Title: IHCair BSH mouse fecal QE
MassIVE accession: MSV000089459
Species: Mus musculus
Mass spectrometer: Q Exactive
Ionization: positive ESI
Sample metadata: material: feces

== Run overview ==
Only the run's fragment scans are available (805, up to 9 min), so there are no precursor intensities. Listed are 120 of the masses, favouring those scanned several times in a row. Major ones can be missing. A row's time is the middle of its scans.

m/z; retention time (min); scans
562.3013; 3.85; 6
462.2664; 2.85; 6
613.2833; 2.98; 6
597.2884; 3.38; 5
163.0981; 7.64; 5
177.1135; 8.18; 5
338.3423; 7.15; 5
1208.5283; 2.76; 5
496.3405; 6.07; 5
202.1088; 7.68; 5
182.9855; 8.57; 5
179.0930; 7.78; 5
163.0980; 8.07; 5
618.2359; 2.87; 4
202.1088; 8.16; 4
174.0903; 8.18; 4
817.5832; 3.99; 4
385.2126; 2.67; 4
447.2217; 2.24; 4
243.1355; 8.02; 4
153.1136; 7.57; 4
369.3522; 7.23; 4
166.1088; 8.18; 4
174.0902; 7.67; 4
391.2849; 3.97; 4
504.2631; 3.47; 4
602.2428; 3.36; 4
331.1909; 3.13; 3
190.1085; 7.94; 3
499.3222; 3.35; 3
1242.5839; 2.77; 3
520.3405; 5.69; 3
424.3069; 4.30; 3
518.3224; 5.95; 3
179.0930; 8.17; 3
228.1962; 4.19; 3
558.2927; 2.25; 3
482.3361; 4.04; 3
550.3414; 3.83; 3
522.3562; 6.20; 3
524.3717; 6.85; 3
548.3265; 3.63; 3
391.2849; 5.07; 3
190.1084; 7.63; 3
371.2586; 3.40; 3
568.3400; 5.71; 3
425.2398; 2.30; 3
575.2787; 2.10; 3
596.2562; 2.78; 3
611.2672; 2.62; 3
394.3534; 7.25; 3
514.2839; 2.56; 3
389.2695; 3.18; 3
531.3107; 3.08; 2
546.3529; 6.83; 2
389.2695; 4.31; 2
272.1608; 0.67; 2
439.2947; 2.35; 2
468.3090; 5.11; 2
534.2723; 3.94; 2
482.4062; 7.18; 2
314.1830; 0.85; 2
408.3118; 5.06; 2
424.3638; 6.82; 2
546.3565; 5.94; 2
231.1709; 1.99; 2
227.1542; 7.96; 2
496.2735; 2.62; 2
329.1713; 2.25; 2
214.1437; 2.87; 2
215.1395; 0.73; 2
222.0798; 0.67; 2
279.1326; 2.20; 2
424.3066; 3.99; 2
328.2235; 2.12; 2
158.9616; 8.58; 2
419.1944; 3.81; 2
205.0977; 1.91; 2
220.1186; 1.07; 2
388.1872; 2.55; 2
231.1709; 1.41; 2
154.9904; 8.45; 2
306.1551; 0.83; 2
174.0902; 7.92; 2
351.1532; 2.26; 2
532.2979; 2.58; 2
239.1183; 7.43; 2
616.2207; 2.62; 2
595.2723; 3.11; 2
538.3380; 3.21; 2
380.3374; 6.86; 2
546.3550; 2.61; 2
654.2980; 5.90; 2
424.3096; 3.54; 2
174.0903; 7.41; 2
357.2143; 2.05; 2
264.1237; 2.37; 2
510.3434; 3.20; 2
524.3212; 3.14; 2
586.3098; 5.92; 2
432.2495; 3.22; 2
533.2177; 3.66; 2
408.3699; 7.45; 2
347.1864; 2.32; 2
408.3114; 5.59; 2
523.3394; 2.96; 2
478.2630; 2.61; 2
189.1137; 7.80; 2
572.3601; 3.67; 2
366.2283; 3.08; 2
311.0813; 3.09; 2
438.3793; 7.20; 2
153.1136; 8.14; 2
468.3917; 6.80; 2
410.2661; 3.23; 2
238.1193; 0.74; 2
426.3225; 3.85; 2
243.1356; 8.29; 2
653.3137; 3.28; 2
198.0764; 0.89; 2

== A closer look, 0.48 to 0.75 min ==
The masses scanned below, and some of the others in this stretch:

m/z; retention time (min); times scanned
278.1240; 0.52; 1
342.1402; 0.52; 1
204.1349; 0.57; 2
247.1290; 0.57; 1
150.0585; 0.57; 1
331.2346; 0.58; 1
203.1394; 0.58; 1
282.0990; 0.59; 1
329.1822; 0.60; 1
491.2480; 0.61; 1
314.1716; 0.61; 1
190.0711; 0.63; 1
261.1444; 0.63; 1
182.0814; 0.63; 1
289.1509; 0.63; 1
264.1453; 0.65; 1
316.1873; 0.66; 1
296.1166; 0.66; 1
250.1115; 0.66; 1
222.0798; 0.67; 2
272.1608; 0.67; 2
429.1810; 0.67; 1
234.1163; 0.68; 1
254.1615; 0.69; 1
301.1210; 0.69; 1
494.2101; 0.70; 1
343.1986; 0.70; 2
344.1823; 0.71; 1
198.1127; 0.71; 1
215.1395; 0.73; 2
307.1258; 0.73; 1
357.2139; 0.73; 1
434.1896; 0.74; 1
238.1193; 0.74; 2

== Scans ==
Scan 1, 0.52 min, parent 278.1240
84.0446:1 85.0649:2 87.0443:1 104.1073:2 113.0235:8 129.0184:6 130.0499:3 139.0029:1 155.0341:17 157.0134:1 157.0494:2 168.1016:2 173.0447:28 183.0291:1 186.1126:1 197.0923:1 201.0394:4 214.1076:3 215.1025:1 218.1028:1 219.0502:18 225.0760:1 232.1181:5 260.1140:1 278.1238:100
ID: Tentatively C[N+](C)(C)CCOC(=O)CC(O)(CC(=O)O)C(=O)O (C11H20NO7, [M]+). Estimated probability 0.58.
Candidates for C11H20NO7 [M]+, with the chance of each: 0.58 C[N+](C)(C)CCOC(=O)CC(O)(CC(=O)O)C(=O)O; 0.12 C[N+](C)(C)CCOC(=O)C(O)(CC(=O)O)CC(=O)O; 0.06 C[N+](C)(C)CCOC(=O)CC(C(=O)O)C(O)C(=O)O; 0.24 something else
Assigned peaks: 278.1238 C11H20NO7+ precursor; 260.1140 C11H18NO6+ loss of H2O; 232.1181 C10H18NO5+ loss of CH2O2; 219.0502 C8H11O7+ loss of C3H9N; 218.1028 C9H16NO5+ loss of C2H4O2; 214.1076 C10H16NO4+ loss of CH2O2 + H2O; 201.0394 C8H9O6+; 183.0291 C8H7O5+; 173.0447 C7H9O5+ loss of C4H11NO2; 168.1016 C9H14NO2+ loss of C2H6O5; 157.0494 C7H9O4+ loss of C4H11NO3; 130.0499 C5H8NO3+ loss of C6H12O4; 129.0184 C5H5O4+ loss of C6H15NO3; 113.0235 C5H5O3+ loss of C6H15NO4; 104.1073 C5H14NO+ loss of C6H6O6; 85.0649 C5H9O+ loss of C6H11NO6; 84.0446 C4H6NO+ loss of C7H14O6

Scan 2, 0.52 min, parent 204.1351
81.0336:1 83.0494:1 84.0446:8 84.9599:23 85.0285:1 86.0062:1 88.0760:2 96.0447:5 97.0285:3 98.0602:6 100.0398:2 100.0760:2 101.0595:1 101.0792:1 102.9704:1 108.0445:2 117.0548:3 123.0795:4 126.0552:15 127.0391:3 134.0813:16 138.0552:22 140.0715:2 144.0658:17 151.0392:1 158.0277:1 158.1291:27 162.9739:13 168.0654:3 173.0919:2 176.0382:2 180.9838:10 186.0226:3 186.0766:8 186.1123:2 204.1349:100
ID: Best ion formula, uncertain: C8H18N3O3+. A better scan would help confirm this. Estimated probability 0.83.
Assigned peaks: 204.1349 C8H18N3O3+ precursor; 173.0919 C7H13N2O3+ loss of CH5N; 158.1291 C7H16N3O+ loss of CH2O2; 144.0658 C6H10NO3+ loss of C2H8N2; 140.0715 C7H10NO2+; 134.0813 C5H12NO3+ loss of C3H6N2; 126.0552 C6H8NO2+; 123.0795 C6H9N3+•; 117.0548 C5H9O3+ loss of C3H9N3; 108.0445 C6H6NO+; 101.0595 C5H9O2+ loss of C3H9N3O; 100.0760 C5H10NO+ loss of C3H8N2O2; 100.0398 C4H6NO2+ loss of C4H12N2O; 98.0602 C5H8NO+ loss of C3H10N2O2; 97.0285 C5H5O2+; 96.0447 C5H6NO+; 88.0760 C4H10NO+ loss of C4H8N2O2; 85.0285 C4H5O2+ loss of C4H13N3O; 84.0446 C4H6NO+ loss of C4H12N2O2; 83.0494 C5H7O+ loss of C3H11N3O2; 81.0336 C5H5O+

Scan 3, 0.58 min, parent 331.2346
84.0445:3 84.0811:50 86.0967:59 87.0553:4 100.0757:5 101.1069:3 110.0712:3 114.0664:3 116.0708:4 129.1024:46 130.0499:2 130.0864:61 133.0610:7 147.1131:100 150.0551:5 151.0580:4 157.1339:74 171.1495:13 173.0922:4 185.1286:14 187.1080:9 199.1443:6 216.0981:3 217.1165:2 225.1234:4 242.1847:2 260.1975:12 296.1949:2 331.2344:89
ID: [M+H]+ of C15H30N4O4; a weak lead is alanylisoleucyllysine, CCC(C)C(NC(=O)C(C)N)C(=O)NC(CCCCN)C(=O)O or something close to it. Estimated probability 0.51. Likely class: Polypeptides.
Candidates for C15H30N4O4 [M+H]+, with the chance of each: 0.08 alanylisoleucyllysine, CCC(C)C(NC(=O)C(C)N)C(=O)NC(CCCCN)C(=O)O; 0.06 alanylleucyllysine, CC(C)CC(NC(=O)C(C)N)C(=O)NC(CCCCN)C(=O)O; 0.86 something else
Assigned peaks: 331.2344 C15H31N4O4+ precursor; 260.1975 C12H26N3O3+ loss of C3H5NO; 199.1443 C10H19N2O2+ loss of C5H12N2O2; 187.1080 C8H15N2O3+ loss of C7H16N2O; 185.1286 C9H17N2O2+ loss of C6H14N2O2; 171.1495 C9H19N2O+ loss of C6H12N2O3; 157.1339 C8H17N2O+ loss of C7H14N2O3; 150.0551 C8H8NO2+; 147.1131 C6H15N2O2+ loss of C9H16N2O2; 133.0610 C4H9N2O3+ loss of C11H22N2O; 130.0864 C6H12NO2+; 129.1024 C6H13N2O+; 116.0708 C5H10NO2+; 100.0757 C5H10NO+; 87.0553 C3H7N2O+; 86.0967 C5H12N+; 84.0811 C5H10N+

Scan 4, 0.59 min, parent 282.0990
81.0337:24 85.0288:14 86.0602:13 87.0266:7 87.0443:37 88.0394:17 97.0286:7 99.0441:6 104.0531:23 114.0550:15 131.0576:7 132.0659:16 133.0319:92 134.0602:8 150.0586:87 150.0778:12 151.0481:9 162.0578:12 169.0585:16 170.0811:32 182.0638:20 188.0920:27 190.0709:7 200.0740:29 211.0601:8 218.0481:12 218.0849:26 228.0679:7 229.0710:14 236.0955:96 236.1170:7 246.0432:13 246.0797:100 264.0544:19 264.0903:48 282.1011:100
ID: Best ion formula, uncertain: C10H20NO6S+. Estimated probability 0.73.
Assigned peaks: 282.1011 C10H20NO6S+ precursor; 264.0903 C10H18NO5S+ loss of H2O; 246.0797 C10H16NO4S+ loss of 2 H2O; 236.0955 C9H18NO4S+ loss of CH2O2; 218.0849 C9H16NO3S+ loss of CH2O2 + H2O; 218.0481 C8H12NO4S+; 200.0740 C9H14NO2S+; 190.0709 C7H12NO5+ loss of C3H8OS; 188.0920 C8H14NO4+ loss of C2H6O2S; 182.0638 C9H12NOS+; 170.0811 C8H12NO3+; 162.0578 C6H12NO2S+ loss of C4H8O4; 150.0586 C5H12NO2S+ loss of C5H8O4; 134.0602 C8H8NO+; 133.0319 C5H9O2S+ loss of C5H11NO4; 132.0659 C5H10NO3+ loss of C5H10O3S; 114.0550 C5H8NO2+ loss of C5H12O4S; 104.0531 C4H10NS+ loss of C6H10O6; 99.0441 C5H7O2+ loss of C5H13NO4S; 97.0286 C5H5O2+; 88.0394 C3H6NO2+ loss of C7H14O4S; 87.0443 C4H7O2+ loss of C6H13NO4S; 87.0266 C4H7S+ loss of C6H13NO6; 86.0602 C4H8NO+ loss of C6H12O5S; 85.0288 C4H5O2+ loss of C6H15NO4S; 81.0337 C5H5O+

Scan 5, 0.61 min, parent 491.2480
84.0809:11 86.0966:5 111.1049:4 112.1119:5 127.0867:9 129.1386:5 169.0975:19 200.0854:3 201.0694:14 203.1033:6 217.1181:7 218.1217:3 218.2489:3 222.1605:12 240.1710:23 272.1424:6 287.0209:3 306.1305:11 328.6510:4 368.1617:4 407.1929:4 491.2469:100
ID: Small ions: 169.0975 C8H13N2O2+, 129.1386 C7H17N2+, 127.0867 C6H11N2O+, 112.1119 C7H14N+, 86.0966 C5H12N+, 84.0809 C5H10N+. Often a marker: 86.0966 (leucine or isoleucine immonium), 84.0809 (lysine or pipecolate immonium); isomers are possible.

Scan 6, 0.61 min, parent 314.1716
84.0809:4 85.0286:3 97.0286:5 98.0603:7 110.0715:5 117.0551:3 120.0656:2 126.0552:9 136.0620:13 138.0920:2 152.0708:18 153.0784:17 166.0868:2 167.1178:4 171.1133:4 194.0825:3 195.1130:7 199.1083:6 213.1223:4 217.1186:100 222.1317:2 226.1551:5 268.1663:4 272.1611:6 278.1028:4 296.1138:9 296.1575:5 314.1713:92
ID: [M+H]+ of C14H23N3O5; a weak lead is Pro-Pro-Thr, CC(O)C(NC(=O)C1CCCN1C(=O)C1CCCN1)C(=O)O or something close to it. Estimated probability 0.56. Likely class: Polypeptides.
Assigned peaks: 314.1713 C14H24N3O5+ precursor; 272.1611 C12H22N3O4+ loss of C2H2O; 268.1663 C13H22N3O3+ loss of CH2O2; 226.1551 C11H20N3O2+ loss of C3H4O3; 217.1186 C9H17N2O4+ loss of C5H7NO; 199.1083 C9H15N2O3+ loss of C5H9NO2; 195.1130 C10H15N2O2+ loss of C4H9NO3; 167.1178 C9H15N2O+ loss of C5H9NO4; 153.0784 C8H11NO2+•; 152.0708 C8H10NO2+ loss of C6H14N2O3; 126.0552 C6H8NO2+ loss of C8H16N2O3; 110.0715 C5H8N3+; 98.0603 C5H8NO+; 97.0286 C5H5O2+; 84.0809 C5H10N+

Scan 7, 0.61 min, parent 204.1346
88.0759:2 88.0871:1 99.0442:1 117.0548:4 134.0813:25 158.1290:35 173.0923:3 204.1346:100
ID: Ion C8H18N3O3+, likely [M+H]+ of C8H17N3O3; structure open. Estimated probability 0.96.
Candidates for C8H17N3O3 [M+H]+, with the chance of each: 0.22 CN=C(NC)NCCCC(O)C(=O)O (in silico); 0.78 something else
Assigned peaks: 204.1346 C8H18N3O3+ precursor; 173.0923 C7H13N2O3+ loss of CH5N; 158.1290 C7H16N3O+ loss of CH2O2; 134.0813 C5H12NO3+ loss of C3H6N2; 117.0548 C5H9O3+ loss of C3H9N3; 88.0759 C4H10NO+ loss of C4H8N2O2

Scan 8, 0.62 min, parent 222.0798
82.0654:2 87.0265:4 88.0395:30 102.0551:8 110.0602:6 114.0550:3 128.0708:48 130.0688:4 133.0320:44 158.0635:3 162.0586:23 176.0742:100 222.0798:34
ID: Ion C8H16NO4S+, likely [M+H]+ of C8H15NO4S; structure open. Estimated probability 1.00.
Candidates for C8H15NO4S [M+H]+, with the chance of each: 0.50 2-(1-carboxyethylamino)-4-methylsulfanylbutanoic acid, CSCCC(NC(C)C(=O)O)C(=O)O; 0.50 something else
Assigned peaks: 222.0798 C8H16NO4S+ precursor; 176.0742 C7H14NO2S+ loss of CH2O2; 162.0586 C6H12NO2S+ loss of C2H4O2; 133.0320 C5H9O2S+ loss of C3H7NO2; 128.0708 C6H10NO2+ loss of C2H6O2S; 110.0602 C6H8NO+; 102.0551 C4H8NO2+ loss of C4H8O2S; 88.0395 C3H6NO2+ loss of C5H10O2S

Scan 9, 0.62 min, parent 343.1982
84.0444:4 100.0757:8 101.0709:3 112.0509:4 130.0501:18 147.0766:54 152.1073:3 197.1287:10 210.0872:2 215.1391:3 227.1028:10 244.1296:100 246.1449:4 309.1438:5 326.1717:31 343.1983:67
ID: [M+H]+ of C15H26N4O5; a weak lead is Val-Pro-Gln, CC(C)C(N)C(=O)N1CCCC1C(=O)NC(CCC(N)=O)C(=O)O or something close to it. Estimated probability 0.56.
Assigned peaks: 343.1983 C15H27N4O5+ precursor; 326.1717 C15H24N3O5+ loss of NH3; 246.1449 C10H20N3O4+ loss of C5H7NO; 244.1296 C10H18N3O4+ loss of C5H9NO; 227.1028 C10H15N2O4+ loss of C5H12N2O; 197.1287 C10H17N2O2+ loss of C5H10N2O3; 147.0766 C5H11N2O3+ loss of C10H16N2O2; 130.0501 C5H8NO3+; 112.0509 C4H6N3O+; 100.0757 C5H10NO+

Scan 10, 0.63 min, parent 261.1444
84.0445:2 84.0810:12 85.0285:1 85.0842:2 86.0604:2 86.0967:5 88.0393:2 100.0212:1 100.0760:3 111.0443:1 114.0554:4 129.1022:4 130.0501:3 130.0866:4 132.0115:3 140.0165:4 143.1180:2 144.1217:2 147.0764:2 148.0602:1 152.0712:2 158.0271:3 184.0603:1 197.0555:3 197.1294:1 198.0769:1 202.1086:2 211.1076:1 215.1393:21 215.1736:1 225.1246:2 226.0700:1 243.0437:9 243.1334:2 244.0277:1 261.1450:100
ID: Ion C11H21N2O5+, likely [M+H]+ of C11H20N2O5; structure open. A better scan would help confirm this. Estimated probability 0.79.
Candidates for C11H20N2O5 [M+H]+, with the chance of each: 0.12 Isoleucylglutamate, CCC(C)C(N)C(=O)NC(CCC(=O)O)C(=O)O; 0.06 Leu-Glu, CC(C)CC(N)C(=O)NC(CCC(=O)O)C(=O)O; 0.82 something else
Assigned peaks: 261.1450 C11H21N2O5+ precursor; 243.1334 C11H19N2O4+ loss of H2O; 225.1246 C11H17N2O3+ loss of 2 H2O; 215.1393 C10H19N2O3+ loss of CH2O2; 211.1076 C10H15N2O3+; 202.1086 C9H16NO4+ loss of C2H5NO; 198.0769 C9H12NO4+; 197.1294 C10H17N2O2+ loss of CH2O2 + H2O; 184.0603 C8H10NO4+; 152.0712 C8H10NO2+; 148.0602 C5H10NO4+ loss of C6H11NO; 147.0764 C5H11N2O3+ loss of C6H10O2; 143.1180 C7H15N2O+ loss of C4H6O4; 130.0866 C6H12NO2+ loss of C5H9NO3; 130.0501 C5H8NO3+ loss of C6H13NO2; 129.1022 C6H13N2O+ loss of C5H8O4; 114.0554 C5H8NO2+ loss of C6H13NO3; 111.0443 C6H7O2+ loss of C5H14N2O3; 100.0760 C5H10NO+ loss of C6H11NO4; 88.0393 C3H6NO2+ loss of C8H15NO3; 86.0967 C5H12N+ loss of C6H9NO5; 86.0604 C4H8NO+ loss of C7H13NO4; 85.0285 C4H5O2+ loss of C7H16N2O3; 84.0810 C5H10N+ loss of C6H11NO5; 84.0445 C4H6NO+ loss of C7H15NO4

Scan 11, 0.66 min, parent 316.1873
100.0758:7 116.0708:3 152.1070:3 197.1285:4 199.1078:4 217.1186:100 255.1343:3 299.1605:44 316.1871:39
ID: [M+H]+ of C14H25N3O5; a weak lead is Val-Pro-Thr, CC(C)C(N)C(=O)N1CCCC1C(=O)NC(C(=O)O)C(C)O or something close to it. Estimated probability 0.50. Likely class: Carboxylic acids and derivatives.
Assigned peaks: 316.1871 C14H26N3O5+ precursor; 299.1605 C14H23N2O5+ loss of NH3; 217.1186 C9H17N2O4+ loss of C5H9NO; 199.1078 C9H15N2O3+ loss of C5H11NO2; 197.1285 C10H17N2O2+ loss of C4H9NO3; 100.0758 C5H10NO+

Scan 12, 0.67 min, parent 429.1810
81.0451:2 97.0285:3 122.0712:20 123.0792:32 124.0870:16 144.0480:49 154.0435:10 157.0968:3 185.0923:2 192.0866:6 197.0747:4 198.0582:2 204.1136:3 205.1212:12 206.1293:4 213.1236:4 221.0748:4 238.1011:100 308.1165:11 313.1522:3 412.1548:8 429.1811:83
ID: Ranked ion formulas (unconfirmed): C18H29N4O6S+ 0.75. If right, neutral C18H28N4O6S, [M+H]+. If C18H29N4O6S+: peaks explained: 412.1548 C18H26N3O6S+, 308.1165 C12H22NO6S+, 238.1011 C11H16N3OS+, 221.0748 C11H13N2OS+, 197.0747 C9H13N2OS+, 192.0866 C7H14NO5+, 154.0435 C6H8N3S+, 144.0480 C6H10NOS+, 124.0870 C6H10N3+, 122.0712 C6H8N3+.

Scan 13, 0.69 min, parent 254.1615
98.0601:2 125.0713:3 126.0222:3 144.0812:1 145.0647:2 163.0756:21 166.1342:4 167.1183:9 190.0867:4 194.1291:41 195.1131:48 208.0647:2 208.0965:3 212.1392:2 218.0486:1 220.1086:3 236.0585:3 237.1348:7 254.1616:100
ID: [M+H]+ of C11H19N5O2; a weak lead is Verpacamide A, NC(N)=NCCCC1NC(=O)C2CCCN2C1=O or something close to it. Estimated probability 0.56. Likely class: Carboxylic acids and derivatives.
Assigned peaks: 254.1616 C11H20N5O2+ precursor; 237.1348 C11H17N4O2+ loss of NH3; 195.1131 C10H15N2O2+ loss of CH5N3; 194.1291 C10H16N3O+ loss of CH4N2O; 167.1183 C9H15N2O+ loss of C2H5N3O; 166.1342 C9H16N3+ loss of C2H4N2O2; 125.0713 C6H9N2O+ loss of C5H11N3O

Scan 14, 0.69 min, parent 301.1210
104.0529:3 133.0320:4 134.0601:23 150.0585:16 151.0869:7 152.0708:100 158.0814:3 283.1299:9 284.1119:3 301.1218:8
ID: Tentatively CSCCC(NCc1c(CO)cnc(C)c1O)C(=O)O (C13H20N2O4S, [M+H]+). Estimated probability 0.70.
Candidates for C13H20N2O4S [M+H]+, with the chance of each: 0.70 CSCCC(NCc1c(CO)cnc(C)c1O)C(=O)O; 0.30 something else
Assigned peaks: 301.1218 C13H21N2O4S+ precursor; 152.0708 C8H10NO2+ loss of C5H11NO2S; 151.0869 C8H11N2O+ loss of C5H10O3S; 150.0585 C5H12NO2S+ loss of C8H9NO2; 134.0601 C8H8NO+ loss of C5H13NO3S; 133.0320 C5H9O2S+ loss of C8H12N2O2

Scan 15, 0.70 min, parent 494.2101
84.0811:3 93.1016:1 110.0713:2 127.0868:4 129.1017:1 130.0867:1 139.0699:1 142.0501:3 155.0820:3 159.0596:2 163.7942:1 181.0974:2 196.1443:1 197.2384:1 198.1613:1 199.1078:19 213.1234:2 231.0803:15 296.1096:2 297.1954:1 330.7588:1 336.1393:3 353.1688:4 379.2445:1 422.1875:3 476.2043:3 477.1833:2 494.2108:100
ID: Small ions: 155.0820 C7H11N2O2+, 142.0501 C6H8NO3+, 130.0867 C6H12NO2+, 127.0868 C6H11N2O+, 110.0713 C5H8N3+, 84.0811 C5H10N+. Often a marker: 84.0811 (lysine or pipecolate immonium); isomers are possible.

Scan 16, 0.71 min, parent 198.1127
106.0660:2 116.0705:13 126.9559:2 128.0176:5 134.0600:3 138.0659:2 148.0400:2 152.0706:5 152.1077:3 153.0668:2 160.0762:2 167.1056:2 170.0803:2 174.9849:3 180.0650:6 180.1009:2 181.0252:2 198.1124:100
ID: The ion is C10H16NO3+.

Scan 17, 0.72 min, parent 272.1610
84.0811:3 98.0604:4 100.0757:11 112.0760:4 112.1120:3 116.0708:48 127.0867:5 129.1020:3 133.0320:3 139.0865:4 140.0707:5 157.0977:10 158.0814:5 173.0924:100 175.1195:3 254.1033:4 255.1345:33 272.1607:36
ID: Ion C12H22N3O4+, likely [M+H]+ of C12H21N3O4; structure open. Estimated probability 0.99. Likely class: Carboxylic acids and derivatives.
Assigned peaks: 272.1607 C12H22N3O4+ precursor; 255.1345 C12H19N2O4+ loss of NH3; 173.0924 C7H13N2O3+ loss of C5H9NO; 158.0814 C7H12NO3+ loss of C5H10N2O; 157.0977 C7H13N2O2+ loss of C5H9NO2; 140.0707 C7H10NO2+ loss of C5H12N2O2; 139.0865 C7H11N2O+ loss of C5H11NO3; 127.0867 C6H11N2O+ loss of C6H11NO3; 116.0708 C5H10NO2+ loss of C7H12N2O2; 100.0757 C5H10NO+ loss of C7H12N2O3

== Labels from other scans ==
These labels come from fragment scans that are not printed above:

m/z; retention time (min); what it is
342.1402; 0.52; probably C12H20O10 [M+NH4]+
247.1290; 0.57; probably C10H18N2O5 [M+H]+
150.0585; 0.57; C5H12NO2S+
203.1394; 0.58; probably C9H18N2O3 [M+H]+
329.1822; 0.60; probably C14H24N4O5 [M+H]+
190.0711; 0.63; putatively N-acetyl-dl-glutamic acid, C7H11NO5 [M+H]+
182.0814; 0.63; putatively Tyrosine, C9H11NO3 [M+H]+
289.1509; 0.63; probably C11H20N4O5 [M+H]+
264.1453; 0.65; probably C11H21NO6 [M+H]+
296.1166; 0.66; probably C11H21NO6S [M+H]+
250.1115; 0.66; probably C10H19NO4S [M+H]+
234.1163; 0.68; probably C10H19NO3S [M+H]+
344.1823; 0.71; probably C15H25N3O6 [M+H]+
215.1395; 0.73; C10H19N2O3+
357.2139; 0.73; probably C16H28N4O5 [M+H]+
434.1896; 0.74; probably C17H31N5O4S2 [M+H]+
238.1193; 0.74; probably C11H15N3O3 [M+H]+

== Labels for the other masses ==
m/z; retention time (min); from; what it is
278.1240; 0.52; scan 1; tentatively C[N+](C)(C)CCOC(=O)CC(O)(CC(=O)O)C(=O)O, C11H20NO7 [M]+
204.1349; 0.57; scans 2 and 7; probably C8H17N3O3 [M+H]+
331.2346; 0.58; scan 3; tentatively alanylisoleucyllysine or an isomer, C15H30N4O4 [M+H]+
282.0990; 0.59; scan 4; tentatively C10H20NO6S+
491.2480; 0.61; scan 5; no label
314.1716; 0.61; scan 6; tentatively Pro-Pro-Thr or an isomer, C14H23N3O5 [M+H]+
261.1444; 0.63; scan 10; probably C11H20N2O5 [M+H]+
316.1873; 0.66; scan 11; tentatively Val-Pro-Thr or an isomer, C14H25N3O5 [M+H]+
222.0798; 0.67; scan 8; probably C8H15NO4S [M+H]+
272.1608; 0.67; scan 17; probably C12H21N3O4 [M+H]+
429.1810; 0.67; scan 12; no label
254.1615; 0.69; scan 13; tentatively Verpacamide A or an isomer, C11H19N5O2 [M+H]+
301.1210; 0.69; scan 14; tentatively CSCCC(NCc1c(CO)cnc(C)c1O)C(=O)O, C13H20N2O4S [M+H]+
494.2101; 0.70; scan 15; no label
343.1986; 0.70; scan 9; tentatively Val-Pro-Gln or an isomer, C15H26N4O5 [M+H]+
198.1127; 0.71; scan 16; probably C10H16NO3+
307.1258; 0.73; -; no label